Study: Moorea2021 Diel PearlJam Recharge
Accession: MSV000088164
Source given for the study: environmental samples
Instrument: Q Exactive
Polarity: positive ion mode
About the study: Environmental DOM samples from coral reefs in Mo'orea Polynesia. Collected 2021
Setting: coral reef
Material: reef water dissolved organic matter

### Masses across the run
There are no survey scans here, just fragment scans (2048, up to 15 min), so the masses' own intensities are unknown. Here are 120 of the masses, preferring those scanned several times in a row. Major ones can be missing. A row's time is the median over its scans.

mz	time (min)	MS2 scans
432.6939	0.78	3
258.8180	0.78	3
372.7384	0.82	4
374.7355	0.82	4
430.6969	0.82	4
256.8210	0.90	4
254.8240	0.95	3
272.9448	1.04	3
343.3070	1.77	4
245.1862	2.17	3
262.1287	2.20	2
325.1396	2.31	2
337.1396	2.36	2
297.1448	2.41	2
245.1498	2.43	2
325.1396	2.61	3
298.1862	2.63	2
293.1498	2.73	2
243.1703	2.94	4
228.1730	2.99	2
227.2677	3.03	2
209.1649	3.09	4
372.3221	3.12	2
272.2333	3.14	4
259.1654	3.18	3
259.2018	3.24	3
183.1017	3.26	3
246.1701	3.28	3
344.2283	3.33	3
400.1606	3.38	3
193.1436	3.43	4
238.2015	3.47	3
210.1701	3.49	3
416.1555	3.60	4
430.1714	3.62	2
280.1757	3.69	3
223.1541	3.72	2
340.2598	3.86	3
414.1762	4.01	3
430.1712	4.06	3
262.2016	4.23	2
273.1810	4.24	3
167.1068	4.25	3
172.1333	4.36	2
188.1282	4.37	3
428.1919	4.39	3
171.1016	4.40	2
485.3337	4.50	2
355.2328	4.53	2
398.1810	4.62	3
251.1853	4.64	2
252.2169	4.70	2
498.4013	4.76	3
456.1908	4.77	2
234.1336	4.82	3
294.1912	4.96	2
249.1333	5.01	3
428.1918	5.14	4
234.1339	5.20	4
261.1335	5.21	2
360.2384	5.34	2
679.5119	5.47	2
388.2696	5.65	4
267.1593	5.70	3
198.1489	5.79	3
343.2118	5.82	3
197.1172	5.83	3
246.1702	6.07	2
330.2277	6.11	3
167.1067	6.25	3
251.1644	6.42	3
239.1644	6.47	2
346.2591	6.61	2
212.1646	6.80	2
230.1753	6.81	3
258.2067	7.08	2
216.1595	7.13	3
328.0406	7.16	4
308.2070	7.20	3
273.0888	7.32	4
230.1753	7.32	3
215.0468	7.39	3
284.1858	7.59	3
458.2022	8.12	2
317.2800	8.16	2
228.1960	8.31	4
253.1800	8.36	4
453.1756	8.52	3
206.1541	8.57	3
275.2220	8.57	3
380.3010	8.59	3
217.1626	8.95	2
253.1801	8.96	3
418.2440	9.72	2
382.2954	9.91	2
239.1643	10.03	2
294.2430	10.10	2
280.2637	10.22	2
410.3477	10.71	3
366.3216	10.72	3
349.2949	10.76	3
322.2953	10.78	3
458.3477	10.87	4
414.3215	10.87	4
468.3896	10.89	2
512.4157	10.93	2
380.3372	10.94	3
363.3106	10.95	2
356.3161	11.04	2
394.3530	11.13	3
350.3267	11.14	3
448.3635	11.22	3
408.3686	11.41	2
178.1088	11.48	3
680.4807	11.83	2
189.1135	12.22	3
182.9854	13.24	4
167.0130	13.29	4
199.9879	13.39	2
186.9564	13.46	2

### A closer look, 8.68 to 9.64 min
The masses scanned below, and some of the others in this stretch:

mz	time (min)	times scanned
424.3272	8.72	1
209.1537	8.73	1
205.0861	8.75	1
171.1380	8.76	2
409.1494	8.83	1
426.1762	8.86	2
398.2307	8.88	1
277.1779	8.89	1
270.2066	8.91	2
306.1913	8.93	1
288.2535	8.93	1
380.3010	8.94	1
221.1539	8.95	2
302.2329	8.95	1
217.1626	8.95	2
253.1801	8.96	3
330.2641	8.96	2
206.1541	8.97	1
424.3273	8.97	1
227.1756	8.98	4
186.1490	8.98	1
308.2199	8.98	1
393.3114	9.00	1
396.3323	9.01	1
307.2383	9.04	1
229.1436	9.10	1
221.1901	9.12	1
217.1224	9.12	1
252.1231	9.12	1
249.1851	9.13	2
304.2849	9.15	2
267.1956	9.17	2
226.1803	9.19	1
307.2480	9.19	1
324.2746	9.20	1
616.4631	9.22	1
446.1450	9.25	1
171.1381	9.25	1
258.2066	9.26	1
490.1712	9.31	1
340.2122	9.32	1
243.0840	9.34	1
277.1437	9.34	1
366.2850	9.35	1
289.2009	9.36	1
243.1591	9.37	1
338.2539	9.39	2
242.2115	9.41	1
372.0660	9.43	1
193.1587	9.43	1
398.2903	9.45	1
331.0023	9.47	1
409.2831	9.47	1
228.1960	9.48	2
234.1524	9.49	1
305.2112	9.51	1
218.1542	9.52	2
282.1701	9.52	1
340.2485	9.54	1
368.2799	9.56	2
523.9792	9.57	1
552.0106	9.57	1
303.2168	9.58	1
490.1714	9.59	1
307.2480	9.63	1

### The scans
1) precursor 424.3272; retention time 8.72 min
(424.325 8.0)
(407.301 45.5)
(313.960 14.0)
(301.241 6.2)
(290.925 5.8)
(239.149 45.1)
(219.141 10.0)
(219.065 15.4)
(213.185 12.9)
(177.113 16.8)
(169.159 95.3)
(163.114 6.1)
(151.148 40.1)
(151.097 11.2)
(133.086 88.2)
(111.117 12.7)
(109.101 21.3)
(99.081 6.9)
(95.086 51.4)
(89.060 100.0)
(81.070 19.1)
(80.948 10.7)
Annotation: C21H46NO7+; most likely C21H42O7 as [M+NH4]+. No structure assigned.
Annotated peaks: 81.070 = C6H9+; 89.060 = C4H9O2+; 95.086 = C7H11+; 99.081 = C6H11O+; 109.101 = C8H13+; 111.117 = C8H15+; 133.086 = C6H13O3+; 151.097 = C6H15O4+; 151.148 = C11H19+; 169.159 = C11H21O+; 177.113 = C8H17O4+; 213.185 = C13H25O2+; 239.149 = C10H23O6+; 407.301 = C21H43O7+; 424.325 = C21H46NO7+ (precursor)

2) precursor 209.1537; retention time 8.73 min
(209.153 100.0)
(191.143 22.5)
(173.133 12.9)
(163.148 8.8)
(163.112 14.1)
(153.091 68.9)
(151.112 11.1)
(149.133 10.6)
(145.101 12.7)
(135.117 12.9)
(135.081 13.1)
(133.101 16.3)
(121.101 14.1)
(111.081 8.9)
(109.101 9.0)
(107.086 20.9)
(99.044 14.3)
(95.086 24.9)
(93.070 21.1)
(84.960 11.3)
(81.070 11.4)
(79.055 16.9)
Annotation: Composition C13H21O2+; not identified further.
Annotated peaks: 79.055 = C6H7+; 81.070 = C6H9+; 93.070 = C7H9+; 95.086 = C7H11+; 99.044 = C5H7O2+; 107.086 = C8H11+; 109.101 = C8H13+; 111.081 = C7H11O+; 121.101 = C9H13+; 133.101 = C10H13+; 135.081 = C9H11O+; 135.117 = C10H15+; 145.101 = C11H13+; 149.133 = C11H17+; 151.112 = C10H15O+; 153.091 = C9H13O2+; 163.112 = C11H15O+; 163.148 = C12H19+; 173.133 = C13H17+; 191.143 = C13H19O+; 209.153 = C13H21O2+ (precursor)

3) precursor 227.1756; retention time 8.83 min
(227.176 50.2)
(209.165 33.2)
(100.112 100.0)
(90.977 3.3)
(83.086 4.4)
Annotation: Composition C12H23N2O2+; not identified further.
Annotated peaks: 83.086 = C6H11+; 100.112 = C6H14N+; 209.165 = C12H21N2O+; 227.176 = C12H23N2O2+ (precursor)

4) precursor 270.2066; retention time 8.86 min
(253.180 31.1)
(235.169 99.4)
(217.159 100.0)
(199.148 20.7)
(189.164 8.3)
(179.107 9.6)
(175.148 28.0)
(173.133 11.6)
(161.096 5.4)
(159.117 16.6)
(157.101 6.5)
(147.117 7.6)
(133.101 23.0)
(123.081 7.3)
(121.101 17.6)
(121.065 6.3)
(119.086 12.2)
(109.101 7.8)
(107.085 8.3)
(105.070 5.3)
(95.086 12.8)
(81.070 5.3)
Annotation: C15H28NO3+; most likely C15H24O3 as [M+NH4]+. No structure assigned.
Annotated peaks: 81.070 = C6H9+; 95.086 = C7H11+; 105.070 = C8H9+; 107.085 = C8H11+; 109.101 = C8H13+; 119.086 = C9H11+; 121.065 = C8H9O+; 121.101 = C9H13+; 123.081 = C8H11O+; 133.101 = C10H13+; 147.117 = C11H15+; 157.101 = C12H13+; 159.117 = C12H15+; 173.133 = C13H17+; 175.148 = C13H19+; 189.164 = C14H21+; 199.148 = C15H19+; 217.159 = C15H21O+; 235.169 = C15H23O2+; 253.180 = C15H25O3+

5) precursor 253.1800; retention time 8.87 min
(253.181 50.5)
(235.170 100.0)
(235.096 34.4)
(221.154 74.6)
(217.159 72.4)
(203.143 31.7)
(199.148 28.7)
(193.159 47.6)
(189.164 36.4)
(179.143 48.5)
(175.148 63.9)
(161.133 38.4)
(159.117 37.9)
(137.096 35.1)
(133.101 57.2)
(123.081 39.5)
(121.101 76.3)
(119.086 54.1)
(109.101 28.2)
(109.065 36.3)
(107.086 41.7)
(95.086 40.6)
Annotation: Appears at about the same time as scan 4, and together they fit one molecule, C15H24O3, as [M+NH4]+ there and [M+H]+ here. The ion is then C15H25O3+.
Annotated peaks: 95.086 = C7H11+; 107.086 = C8H11+; 109.065 = C7H9O+; 109.101 = C8H13+; 119.086 = C9H11+; 121.101 = C9H13+; 123.081 = C8H11O+; 133.101 = C10H13+; 137.096 = C9H13O+; 159.117 = C12H15+; 161.133 = C12H17+; 175.148 = C13H19+; 179.143 = C12H19O+; 189.164 = C14H21+; 193.159 = C13H21O+; 199.148 = C15H19+; 203.143 = C14H19O+; 217.159 = C15H21O+; 221.154 = C14H21O2+; 235.170 = C15H23O2+; 253.181 = C15H25O3+ (precursor)

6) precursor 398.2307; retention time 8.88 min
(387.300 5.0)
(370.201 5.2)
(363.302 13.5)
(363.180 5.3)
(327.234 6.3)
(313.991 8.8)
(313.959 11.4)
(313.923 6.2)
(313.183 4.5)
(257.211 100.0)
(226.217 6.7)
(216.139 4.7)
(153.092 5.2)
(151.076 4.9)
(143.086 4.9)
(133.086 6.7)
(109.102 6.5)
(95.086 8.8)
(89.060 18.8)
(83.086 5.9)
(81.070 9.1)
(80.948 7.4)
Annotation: lysophosphatidylethanolamine; LPE 12:0; C17H36NO7P; [M+H]+. The spectrum gives chain length, not branching or attachment site.
Annotated peaks: 81.070 = C6H9+; 83.086 = C6H11+; 89.060 = C4H9O2+; 95.086 = C7H11+; 109.102 = C8H13+; 133.086 = C6H13O3+; 143.086 = C11H11+; 151.076 = C9H11O2+; 153.092 = C9H13O2+; 216.139 = C14H18NO+; 226.217 = C14H28NO+; 257.211 = C15H29O3+

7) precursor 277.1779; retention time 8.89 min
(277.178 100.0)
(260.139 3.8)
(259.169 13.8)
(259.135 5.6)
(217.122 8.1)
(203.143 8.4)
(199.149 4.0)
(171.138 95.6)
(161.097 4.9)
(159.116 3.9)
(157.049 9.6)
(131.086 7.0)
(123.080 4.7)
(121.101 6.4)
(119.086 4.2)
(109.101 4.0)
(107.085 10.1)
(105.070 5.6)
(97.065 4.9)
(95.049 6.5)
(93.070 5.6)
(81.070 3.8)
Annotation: Composition C15H26NaO3+; not identified further. Another ion of the same compound would help confirm this.
Annotated peaks: 93.070 = C7H9+; 95.049 = C6H7O+; 97.065 = C6H9O+; 105.070 = C8H9+; 107.085 = C8H11+; 109.101 = C8H13+; 119.086 = C9H11+; 121.101 = C9H13+; 123.080 = C8H11O+; 131.086 = C10H11+; 159.116 = C12H15+; 171.138 = C10H19O2+; 199.149 = C15H19+; 203.143 = C14H19O+; 277.178 = C15H26NaO3+ (precursor)

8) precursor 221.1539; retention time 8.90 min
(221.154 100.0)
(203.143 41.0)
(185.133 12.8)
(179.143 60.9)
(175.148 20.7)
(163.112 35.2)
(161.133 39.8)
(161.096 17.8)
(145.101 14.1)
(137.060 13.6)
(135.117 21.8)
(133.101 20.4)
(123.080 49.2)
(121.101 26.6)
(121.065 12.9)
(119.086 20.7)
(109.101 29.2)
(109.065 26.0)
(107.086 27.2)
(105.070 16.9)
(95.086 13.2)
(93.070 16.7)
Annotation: Composition C14H21O2+; not identified further.
Annotated peaks: 93.070 = C7H9+; 95.086 = C7H11+; 105.070 = C8H9+; 107.086 = C8H11+; 109.065 = C7H9O+; 109.101 = C8H13+; 119.086 = C9H11+; 121.065 = C8H9O+; 121.101 = C9H13+; 123.080 = C8H11O+; 133.101 = C10H13+; 135.117 = C10H15+; 137.060 = C8H9O2+; 145.101 = C11H13+; 161.096 = C11H13O+; 161.133 = C12H17+; 163.112 = C11H15O+; 175.148 = C13H19+; 179.143 = C12H19O+; 185.133 = C14H17+; 203.143 = C14H19O+; 221.154 = C14H21O2+ (precursor)

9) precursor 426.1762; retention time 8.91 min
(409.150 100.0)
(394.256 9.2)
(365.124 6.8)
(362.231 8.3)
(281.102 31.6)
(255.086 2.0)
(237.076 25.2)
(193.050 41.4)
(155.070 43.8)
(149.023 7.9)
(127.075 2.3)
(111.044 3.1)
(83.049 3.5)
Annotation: C20H28NO9+; most likely C20H24O9 as [M+NH4]+. No structure assigned.
Chance of each structure for C20H24O9 [M+NH4]+: 0.10 O=C1CCCCC(=O)OCCOC(=O)c2cccc(c2)C(=O)OCCOCCO1; 0.05 O=C1CCCCC(=O)OCCOC(=O)c2ccccc2C(=O)OCCOCCO1; 0.85 something else
Annotated peaks: 149.023 = C8H5O3+; 155.070 = C8H11O3+; 193.050 = C10H9O4+; 237.076 = C12H13O5+; 281.102 = C14H17O6+; 365.124 = C18H21O8+; 409.150 = C20H25O9+

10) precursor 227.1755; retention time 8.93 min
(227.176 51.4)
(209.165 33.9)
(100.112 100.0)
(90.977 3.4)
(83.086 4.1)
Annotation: Composition C12H23N2O2+; not identified further.
Annotated peaks: 83.086 = C6H11+; 100.112 = C6H14N+; 209.165 = C12H21N2O+; 227.176 = C12H23N2O2+ (precursor)

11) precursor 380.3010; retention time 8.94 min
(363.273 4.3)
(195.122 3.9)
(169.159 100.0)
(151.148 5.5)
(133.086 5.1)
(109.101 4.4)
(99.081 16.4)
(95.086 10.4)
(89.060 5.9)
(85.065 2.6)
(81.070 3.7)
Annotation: C19H42NO6+; most likely C19H38O6 as [M+NH4]+. No structure assigned. Likely class: Organooxygen compounds.
Annotated peaks: 89.060 = C4H9O2+; 95.086 = C7H11+; 99.081 = C6H11O+; 109.101 = C8H13+; 133.086 = C6H13O3+; 151.148 = C11H19+; 169.159 = C11H21O+; 363.273 = C19H39O6+

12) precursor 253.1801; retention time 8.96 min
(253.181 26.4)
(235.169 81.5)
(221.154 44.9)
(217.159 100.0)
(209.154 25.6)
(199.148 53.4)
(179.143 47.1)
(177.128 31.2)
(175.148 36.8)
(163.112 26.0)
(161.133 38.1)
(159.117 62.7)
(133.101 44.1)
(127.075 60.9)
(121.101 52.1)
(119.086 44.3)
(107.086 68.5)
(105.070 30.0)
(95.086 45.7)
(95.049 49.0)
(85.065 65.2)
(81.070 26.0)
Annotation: Comes out with scan 4, and together they fit one molecule, C15H24O3, as [M+NH4]+ there and [M+H]+ here. The ion is then C15H25O3+.
Annotated peaks: 81.070 = C6H9+; 85.065 = C5H9O+; 95.049 = C6H7O+; 95.086 = C7H11+; 105.070 = C8H9+; 107.086 = C8H11+; 119.086 = C9H11+; 121.101 = C9H13+; 127.075 = C7H11O2+; 133.101 = C10H13+; 159.117 = C12H15+; 161.133 = C12H17+; 163.112 = C11H15O+; 175.148 = C13H19+; 177.128 = C12H17O+; 179.143 = C12H19O+; 199.148 = C15H19+; 209.154 = C13H21O2+; 217.159 = C15H21O+; 221.154 = C14H21O2+; 235.169 = C15H23O2+; 253.181 = C15H25O3+ (precursor)

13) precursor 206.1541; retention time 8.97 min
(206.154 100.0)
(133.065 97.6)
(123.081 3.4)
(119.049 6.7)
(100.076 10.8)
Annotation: C13H20NO+; most likely C13H19NO as [M+H]+. No structure assigned. Likely class: Benzene and substituted derivatives.
Annotated peaks: 100.076 = C5H10NO+; 119.049 = C8H7O+; 133.065 = C9H9O+; 206.154 = C13H20NO+ (precursor)

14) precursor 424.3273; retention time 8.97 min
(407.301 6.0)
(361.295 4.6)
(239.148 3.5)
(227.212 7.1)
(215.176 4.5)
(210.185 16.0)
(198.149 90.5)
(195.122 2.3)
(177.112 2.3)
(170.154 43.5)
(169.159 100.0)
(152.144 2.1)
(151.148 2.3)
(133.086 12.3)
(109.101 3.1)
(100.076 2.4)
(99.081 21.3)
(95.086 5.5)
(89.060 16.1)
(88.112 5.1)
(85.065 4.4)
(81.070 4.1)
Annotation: Composition C21H46NO7+; not identified further.
Annotated peaks: 81.070 = C6H9+; 85.065 = C5H9O+; 89.060 = C4H9O2+; 95.086 = C7H11+; 99.081 = C6H11O+; 133.086 = C6H13O3+; 169.159 = C11H21O+; 170.154 = C10H20NO+; 198.149 = C11H20NO2+; 210.185 = C13H24NO+; 361.295 = C20H41O5+; 407.301 = C21H43O7+

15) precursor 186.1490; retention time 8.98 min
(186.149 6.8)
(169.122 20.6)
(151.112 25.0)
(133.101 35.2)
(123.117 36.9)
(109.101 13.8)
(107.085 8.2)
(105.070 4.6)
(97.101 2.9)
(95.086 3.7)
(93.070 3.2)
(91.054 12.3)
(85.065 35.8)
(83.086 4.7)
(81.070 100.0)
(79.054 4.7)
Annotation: Composition C10H20NO2+; not identified further.
Annotated peaks: 79.054 = C6H7+; 81.070 = C6H9+; 83.086 = C6H11+; 85.065 = C5H9O+; 91.054 = C7H7+; 105.070 = C8H9+; 107.085 = C8H11+; 109.101 = C8H13+; 123.117 = C9H15+; 133.101 = C10H13+; 151.112 = C10H15O+; 169.122 = C10H17O2+; 186.149 = C10H20NO2+ (precursor)

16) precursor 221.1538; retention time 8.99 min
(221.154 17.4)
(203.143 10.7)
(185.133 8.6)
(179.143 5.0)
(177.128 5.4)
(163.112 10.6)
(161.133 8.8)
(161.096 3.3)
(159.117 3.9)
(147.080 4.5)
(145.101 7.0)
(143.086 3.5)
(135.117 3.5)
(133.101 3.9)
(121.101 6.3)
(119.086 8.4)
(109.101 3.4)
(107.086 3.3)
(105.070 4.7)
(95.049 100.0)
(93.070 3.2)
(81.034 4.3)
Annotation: Composition C14H21O2+; not identified further.
Annotated peaks: 81.034 = C5H5O+; 95.049 = C6H7O+; 105.070 = C8H9+; 119.086 = C9H11+; 121.101 = C9H13+; 145.101 = C11H13+; 147.080 = C10H11O+; 161.133 = C12H17+; 163.112 = C11H15O+; 177.128 = C12H17O+; 179.143 = C12H19O+; 185.133 = C14H17+; 203.143 = C14H19O+; 221.154 = C14H21O2+ (precursor)

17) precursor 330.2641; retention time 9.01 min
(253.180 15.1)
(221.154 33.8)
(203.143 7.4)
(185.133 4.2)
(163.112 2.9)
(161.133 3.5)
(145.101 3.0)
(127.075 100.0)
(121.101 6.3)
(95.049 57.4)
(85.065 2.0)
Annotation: C18H36NO4+; most likely C18H32O4 as [M+NH4]+. No structure assigned.
Annotated peaks: 95.049 = C6H7O+; 121.101 = C9H13+; 127.075 = C7H11O2+; 253.180 = C15H25O3+

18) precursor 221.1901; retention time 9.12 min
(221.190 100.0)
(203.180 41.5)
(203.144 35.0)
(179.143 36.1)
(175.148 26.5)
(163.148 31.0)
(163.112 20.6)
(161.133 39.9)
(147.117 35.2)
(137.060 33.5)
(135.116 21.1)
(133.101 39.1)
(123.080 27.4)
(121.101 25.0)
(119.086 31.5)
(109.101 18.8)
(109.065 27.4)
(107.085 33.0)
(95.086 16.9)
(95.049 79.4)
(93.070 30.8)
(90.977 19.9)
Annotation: Composition C15H25O+; not identified further.
Annotated peaks: 93.070 = C7H9+; 95.049 = C6H7O+; 95.086 = C7H11+; 107.085 = C8H11+; 109.065 = C7H9O+; 109.101 = C8H13+; 119.086 = C9H11+; 121.101 = C9H13+; 123.080 = C8H11O+; 133.101 = C10H13+; 135.116 = C10H15+; 147.117 = C11H15+; 161.133 = C12H17+; 163.112 = C11H15O+; 163.148 = C12H19+; 175.148 = C13H19+; 179.143 = C12H19O+; 203.180 = C15H23+; 221.190 = C15H25O+ (precursor)

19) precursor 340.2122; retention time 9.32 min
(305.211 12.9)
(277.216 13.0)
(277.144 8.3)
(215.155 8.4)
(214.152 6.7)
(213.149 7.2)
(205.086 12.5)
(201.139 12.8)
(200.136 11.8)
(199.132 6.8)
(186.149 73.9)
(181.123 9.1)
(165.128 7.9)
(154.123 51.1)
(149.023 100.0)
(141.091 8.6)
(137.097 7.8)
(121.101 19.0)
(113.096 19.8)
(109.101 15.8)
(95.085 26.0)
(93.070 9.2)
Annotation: Composition C18H30NO5+; not identified further.
Annotated peaks: 93.070 = C7H9+; 95.085 = C7H11+; 109.101 = C8H13+; 113.096 = C7H13O+; 121.101 = C9H13+; 137.097 = C9H13O+; 141.091 = C8H13O2+; 149.023 = C8H5O3+; 154.123 = C9H16NO+; 165.128 = C11H17O+; 181.123 = C11H17O2+; 186.149 = C10H20NO2+; 199.132 = C11H19O3+; 213.149 = C12H21O3+; 277.144 = C16H21O4+

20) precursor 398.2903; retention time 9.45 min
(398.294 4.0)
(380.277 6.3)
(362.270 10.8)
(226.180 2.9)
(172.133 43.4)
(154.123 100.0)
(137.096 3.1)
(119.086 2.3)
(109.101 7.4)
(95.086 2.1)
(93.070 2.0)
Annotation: C22H40NO5+; most likely C22H39NO5 as [M+H]+. No structure assigned. Likely class: Fatty Acyls.
Chance of each structure for C22H39NO5 [M+H]+: 0.10 O=C(O)CCCCCCCCCCCC(=O)NCC1(CC(=O)O)CCCCC1 (in silico); 0.90 something else
Annotated peaks: 109.101 = C8H13+; 154.123 = C9H16NO+; 172.133 = C9H18NO2+; 362.270 = C22H36NO3+; 398.294 = C22H40NO5+ (precursor)

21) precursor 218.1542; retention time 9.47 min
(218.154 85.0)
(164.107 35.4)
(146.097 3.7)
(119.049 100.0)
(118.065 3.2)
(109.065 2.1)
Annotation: C14H20NO+; most likely C14H19NO as [M+H]+. No structure assigned. Likely class: Benzene and substituted derivatives.
Annotated peaks: 119.049 = C8H7O+; 164.107 = C10H14NO+; 218.154 = C14H20NO+ (precursor)

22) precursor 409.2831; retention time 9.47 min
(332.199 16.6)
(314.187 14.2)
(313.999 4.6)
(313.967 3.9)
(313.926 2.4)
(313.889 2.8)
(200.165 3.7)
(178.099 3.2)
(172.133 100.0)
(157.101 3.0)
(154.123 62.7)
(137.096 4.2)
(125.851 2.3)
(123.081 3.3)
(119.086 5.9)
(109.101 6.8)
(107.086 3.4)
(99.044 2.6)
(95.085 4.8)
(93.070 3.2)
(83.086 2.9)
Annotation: Small ions: 172.133 C9H18NO2+, 154.123 C9H16NO+, 119.086 C9H11+, 109.101 C8H13+.

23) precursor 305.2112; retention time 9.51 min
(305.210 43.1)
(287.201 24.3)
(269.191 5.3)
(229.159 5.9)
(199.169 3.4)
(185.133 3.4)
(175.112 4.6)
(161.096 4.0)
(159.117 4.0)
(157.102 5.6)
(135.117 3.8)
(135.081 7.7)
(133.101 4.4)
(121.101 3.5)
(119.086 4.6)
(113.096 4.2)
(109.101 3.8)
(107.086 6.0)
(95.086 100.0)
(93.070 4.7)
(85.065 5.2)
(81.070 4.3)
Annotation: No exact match. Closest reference: Isopetasol, CC(C)=C1CC2(C)C(=CC1=O)CCC(O)C2C ([M+H]+ 235.1693), shifted by +70.0419 (+C4H6O). Formula C19H28O3, [M+H]+. The formula is firmer than the structure.
Annotated peaks: 81.070 = C6H9+; 93.070 = C7H9+; 95.086 = C7H11+; 107.086 = C8H11+; 109.101 = C8H13+; 113.096 = C7H13O+; 119.086 = C9H11+; 121.101 = C9H13+; 133.101 = C10H13+; 135.081 = C9H11O+; 135.117 = C10H15+; 157.102 = C12H13+; 159.117 = C12H15+; 161.096 = C11H13O+; 175.112 = C12H15O+; 229.159 = C16H21O+; 269.191 = C19H25O+; 287.201 = C19H27O2+; 305.210 = C19H29O3+ (precursor)

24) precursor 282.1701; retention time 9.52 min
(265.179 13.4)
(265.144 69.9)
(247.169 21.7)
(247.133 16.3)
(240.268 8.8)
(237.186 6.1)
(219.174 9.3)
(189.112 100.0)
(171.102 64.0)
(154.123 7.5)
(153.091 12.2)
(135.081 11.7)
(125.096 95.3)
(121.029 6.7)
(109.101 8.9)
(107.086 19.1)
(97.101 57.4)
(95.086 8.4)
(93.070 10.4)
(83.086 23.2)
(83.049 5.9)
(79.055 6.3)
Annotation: Composition C15H24NO4+; not identified further.
Annotated peaks: 79.055 = C6H7+; 83.049 = C5H7O+; 83.086 = C6H11+; 93.070 = C7H9+; 95.086 = C7H11+; 97.101 = C7H13+; 107.086 = C8H11+; 109.101 = C8H13+; 121.029 = C7H5O2+; 125.096 = C8H13O+; 135.081 = C9H11O+; 153.091 = C9H13O2+; 154.123 = C9H16NO+; 171.102 = C9H15O3+; 189.112 = C9H17O4+; 247.133 = C15H19O3+; 265.144 = C15H21O4+

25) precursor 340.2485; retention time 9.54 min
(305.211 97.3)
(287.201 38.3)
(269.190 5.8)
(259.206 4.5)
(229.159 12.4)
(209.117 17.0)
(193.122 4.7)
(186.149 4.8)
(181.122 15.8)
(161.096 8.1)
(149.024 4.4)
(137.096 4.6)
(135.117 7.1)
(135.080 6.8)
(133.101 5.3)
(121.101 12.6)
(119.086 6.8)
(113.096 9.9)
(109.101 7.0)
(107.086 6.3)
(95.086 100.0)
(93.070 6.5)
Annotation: Composition C19H34NO4+; not identified further.
Annotated peaks: 93.070 = C7H9+; 95.086 = C7H11+; 107.086 = C8H11+; 109.101 = C8H13+; 113.096 = C7H13O+; 119.086 = C9H11+; 121.101 = C9H13+; 133.101 = C10H13+; 135.080 = C9H11O+; 135.117 = C10H15+; 137.096 = C9H13O+; 149.024 = C8H5O3+; 161.096 = C11H13O+; 181.122 = C11H17O2+; 186.149 = C10H20NO2+; 193.122 = C12H17O2+; 209.117 = C12H17O3+; 229.159 = C16H21O+; 259.206 = C18H27O+; 269.190 = C19H25O+; 287.201 = C19H27O2+; 305.211 = C19H29O3+

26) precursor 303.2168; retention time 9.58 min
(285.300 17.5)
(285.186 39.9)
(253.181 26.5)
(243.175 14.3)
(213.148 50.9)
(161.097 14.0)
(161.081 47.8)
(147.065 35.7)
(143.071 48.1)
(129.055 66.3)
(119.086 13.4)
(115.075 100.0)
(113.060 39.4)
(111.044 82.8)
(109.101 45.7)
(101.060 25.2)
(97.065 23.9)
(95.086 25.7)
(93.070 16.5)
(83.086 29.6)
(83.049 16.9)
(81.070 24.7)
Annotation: C16H31O5+; most likely C16H30O5 as [M+H]+. No structure assigned.
Annotated peaks: 81.070 = C6H9+; 83.049 = C5H7O+; 83.086 = C6H11+; 93.070 = C7H9+; 95.086 = C7H11+; 97.065 = C6H9O+; 101.060 = C5H9O2+; 109.101 = C8H13+; 111.044 = C6H7O2+; 113.060 = C6H9O2+; 115.075 = C6H11O2+; 119.086 = C9H11+; 129.055 = C6H9O3+; 143.071 = C7H11O3+; 147.065 = C6H11O4+; 161.081 = C7H13O4+; 161.097 = C11H13O+; 213.148 = C12H21O3+; 253.181 = C15H25O3+

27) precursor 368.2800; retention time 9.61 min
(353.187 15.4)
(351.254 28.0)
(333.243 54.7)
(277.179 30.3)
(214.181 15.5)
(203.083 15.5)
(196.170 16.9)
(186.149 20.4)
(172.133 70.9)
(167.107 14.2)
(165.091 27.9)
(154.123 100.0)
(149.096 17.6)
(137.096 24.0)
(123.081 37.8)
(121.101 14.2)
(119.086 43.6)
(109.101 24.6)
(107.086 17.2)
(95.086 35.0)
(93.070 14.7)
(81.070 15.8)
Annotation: Composition C21H38NO4+; not identified further.
Annotated peaks: 81.070 = C6H9+; 93.070 = C7H9+; 95.086 = C7H11+; 107.086 = C8H11+; 109.101 = C8H13+; 119.086 = C9H11+; 121.101 = C9H13+; 123.081 = C8H11O+; 137.096 = C9H13O+; 149.096 = C10H13O+; 154.123 = C9H16NO+; 165.091 = C10H13O2+; 167.107 = C10H15O2+; 172.133 = C9H18NO2+; 186.149 = C10H20NO2+; 196.170 = C12H22NO+; 214.181 = C12H24NO2+; 333.243 = C21H33O3+; 351.254 = C21H35O4+

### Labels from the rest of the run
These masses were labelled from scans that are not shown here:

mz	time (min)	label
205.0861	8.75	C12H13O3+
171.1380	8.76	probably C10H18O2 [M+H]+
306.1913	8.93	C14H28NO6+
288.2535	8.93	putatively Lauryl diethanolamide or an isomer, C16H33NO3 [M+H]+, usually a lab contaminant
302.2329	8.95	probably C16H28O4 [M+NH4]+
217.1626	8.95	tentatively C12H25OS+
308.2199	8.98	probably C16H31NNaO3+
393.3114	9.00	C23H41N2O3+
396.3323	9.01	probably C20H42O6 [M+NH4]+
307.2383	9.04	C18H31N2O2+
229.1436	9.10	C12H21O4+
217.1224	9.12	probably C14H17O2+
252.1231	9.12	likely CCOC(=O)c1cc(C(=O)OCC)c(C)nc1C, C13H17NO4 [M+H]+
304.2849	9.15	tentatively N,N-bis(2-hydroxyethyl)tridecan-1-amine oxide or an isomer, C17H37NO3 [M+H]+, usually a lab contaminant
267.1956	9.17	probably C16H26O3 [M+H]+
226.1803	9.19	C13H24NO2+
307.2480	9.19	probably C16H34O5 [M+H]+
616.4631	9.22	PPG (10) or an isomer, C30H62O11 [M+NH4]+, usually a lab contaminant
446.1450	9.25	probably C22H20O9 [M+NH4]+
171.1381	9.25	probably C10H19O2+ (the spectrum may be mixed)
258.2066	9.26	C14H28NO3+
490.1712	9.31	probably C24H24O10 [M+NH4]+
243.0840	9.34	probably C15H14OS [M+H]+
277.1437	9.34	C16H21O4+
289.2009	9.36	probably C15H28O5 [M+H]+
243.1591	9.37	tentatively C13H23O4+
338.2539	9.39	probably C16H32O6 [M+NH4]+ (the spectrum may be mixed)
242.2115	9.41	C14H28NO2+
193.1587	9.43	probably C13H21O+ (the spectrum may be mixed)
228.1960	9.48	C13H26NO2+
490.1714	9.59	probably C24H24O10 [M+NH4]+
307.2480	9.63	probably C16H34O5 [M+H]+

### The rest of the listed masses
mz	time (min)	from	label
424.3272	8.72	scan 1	probably C21H42O7 [M+NH4]+
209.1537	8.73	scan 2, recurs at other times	C13H21O2+ (perhaps background, or a peak's tail)
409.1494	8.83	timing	probably [M+H]+ of the molecule that gives 426.1762 (C20H24O9)
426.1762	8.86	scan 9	probably C20H24O9 [M+NH4]+
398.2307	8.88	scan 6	LPE 12:0, C17H36NO7P [M+H]+
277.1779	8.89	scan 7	probably C15H26NaO3+
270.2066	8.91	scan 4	probably C15H24O3 [M+NH4]+
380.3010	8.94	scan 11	probably C19H38O6 [M+NH4]+
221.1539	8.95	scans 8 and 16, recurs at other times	C14H21O2+ (perhaps background, or a peak's tail)
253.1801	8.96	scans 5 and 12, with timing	probably [M+H]+ of the molecule that gives 270.2066 (C15H24O3)
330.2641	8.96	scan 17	probably C18H32O4 [M+NH4]+
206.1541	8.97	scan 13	probably C13H19NO [M+H]+
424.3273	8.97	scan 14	C21H46NO7+
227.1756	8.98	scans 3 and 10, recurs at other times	C12H23N2O2+ (perhaps background, or a peak's tail)
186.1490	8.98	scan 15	C10H20NO2+
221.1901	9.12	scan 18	C15H25O+
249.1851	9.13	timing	probably [M+H-H2O]+ of the molecule that gives 267.1956 (C16H26O3)
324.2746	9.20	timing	probably [M+NH4]+ of the molecule that gives 307.2480 (C16H34O5)
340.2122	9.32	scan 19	C18H30NO5+
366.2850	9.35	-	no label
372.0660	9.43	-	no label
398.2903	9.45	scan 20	probably C22H39NO5 [M+H]+
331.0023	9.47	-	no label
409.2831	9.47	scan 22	no label
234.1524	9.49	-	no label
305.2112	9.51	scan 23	probably C19H28O3 [M+H]+
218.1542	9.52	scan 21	probably C14H19NO [M+H]+
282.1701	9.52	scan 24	C15H24NO4+
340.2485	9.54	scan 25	C19H34NO4+
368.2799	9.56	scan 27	C21H38NO4+
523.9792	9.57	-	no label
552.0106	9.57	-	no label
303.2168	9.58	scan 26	probably C16H30O5 [M+H]+

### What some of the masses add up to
- At 8.86 min, 2 masses probably come from one molecule, C20H24O9: 426.1762 [M+NH4]+ and 409.1494 [M+H]+.
- At 8.91 min, 2 masses probably come from one molecule, C15H24O3: 270.2066 [M+NH4]+ and 253.1801 [M+H]+.
- At 9.17 min, 2 masses probably come from one molecule, C16H26O3: 267.1956 [M+H]+ and 249.1851 [M+H-H2O]+.
- At 9.19 min, 2 masses probably come from one molecule, C16H34O5: 307.2480 [M+H]+ and 324.2746 [M+NH4]+.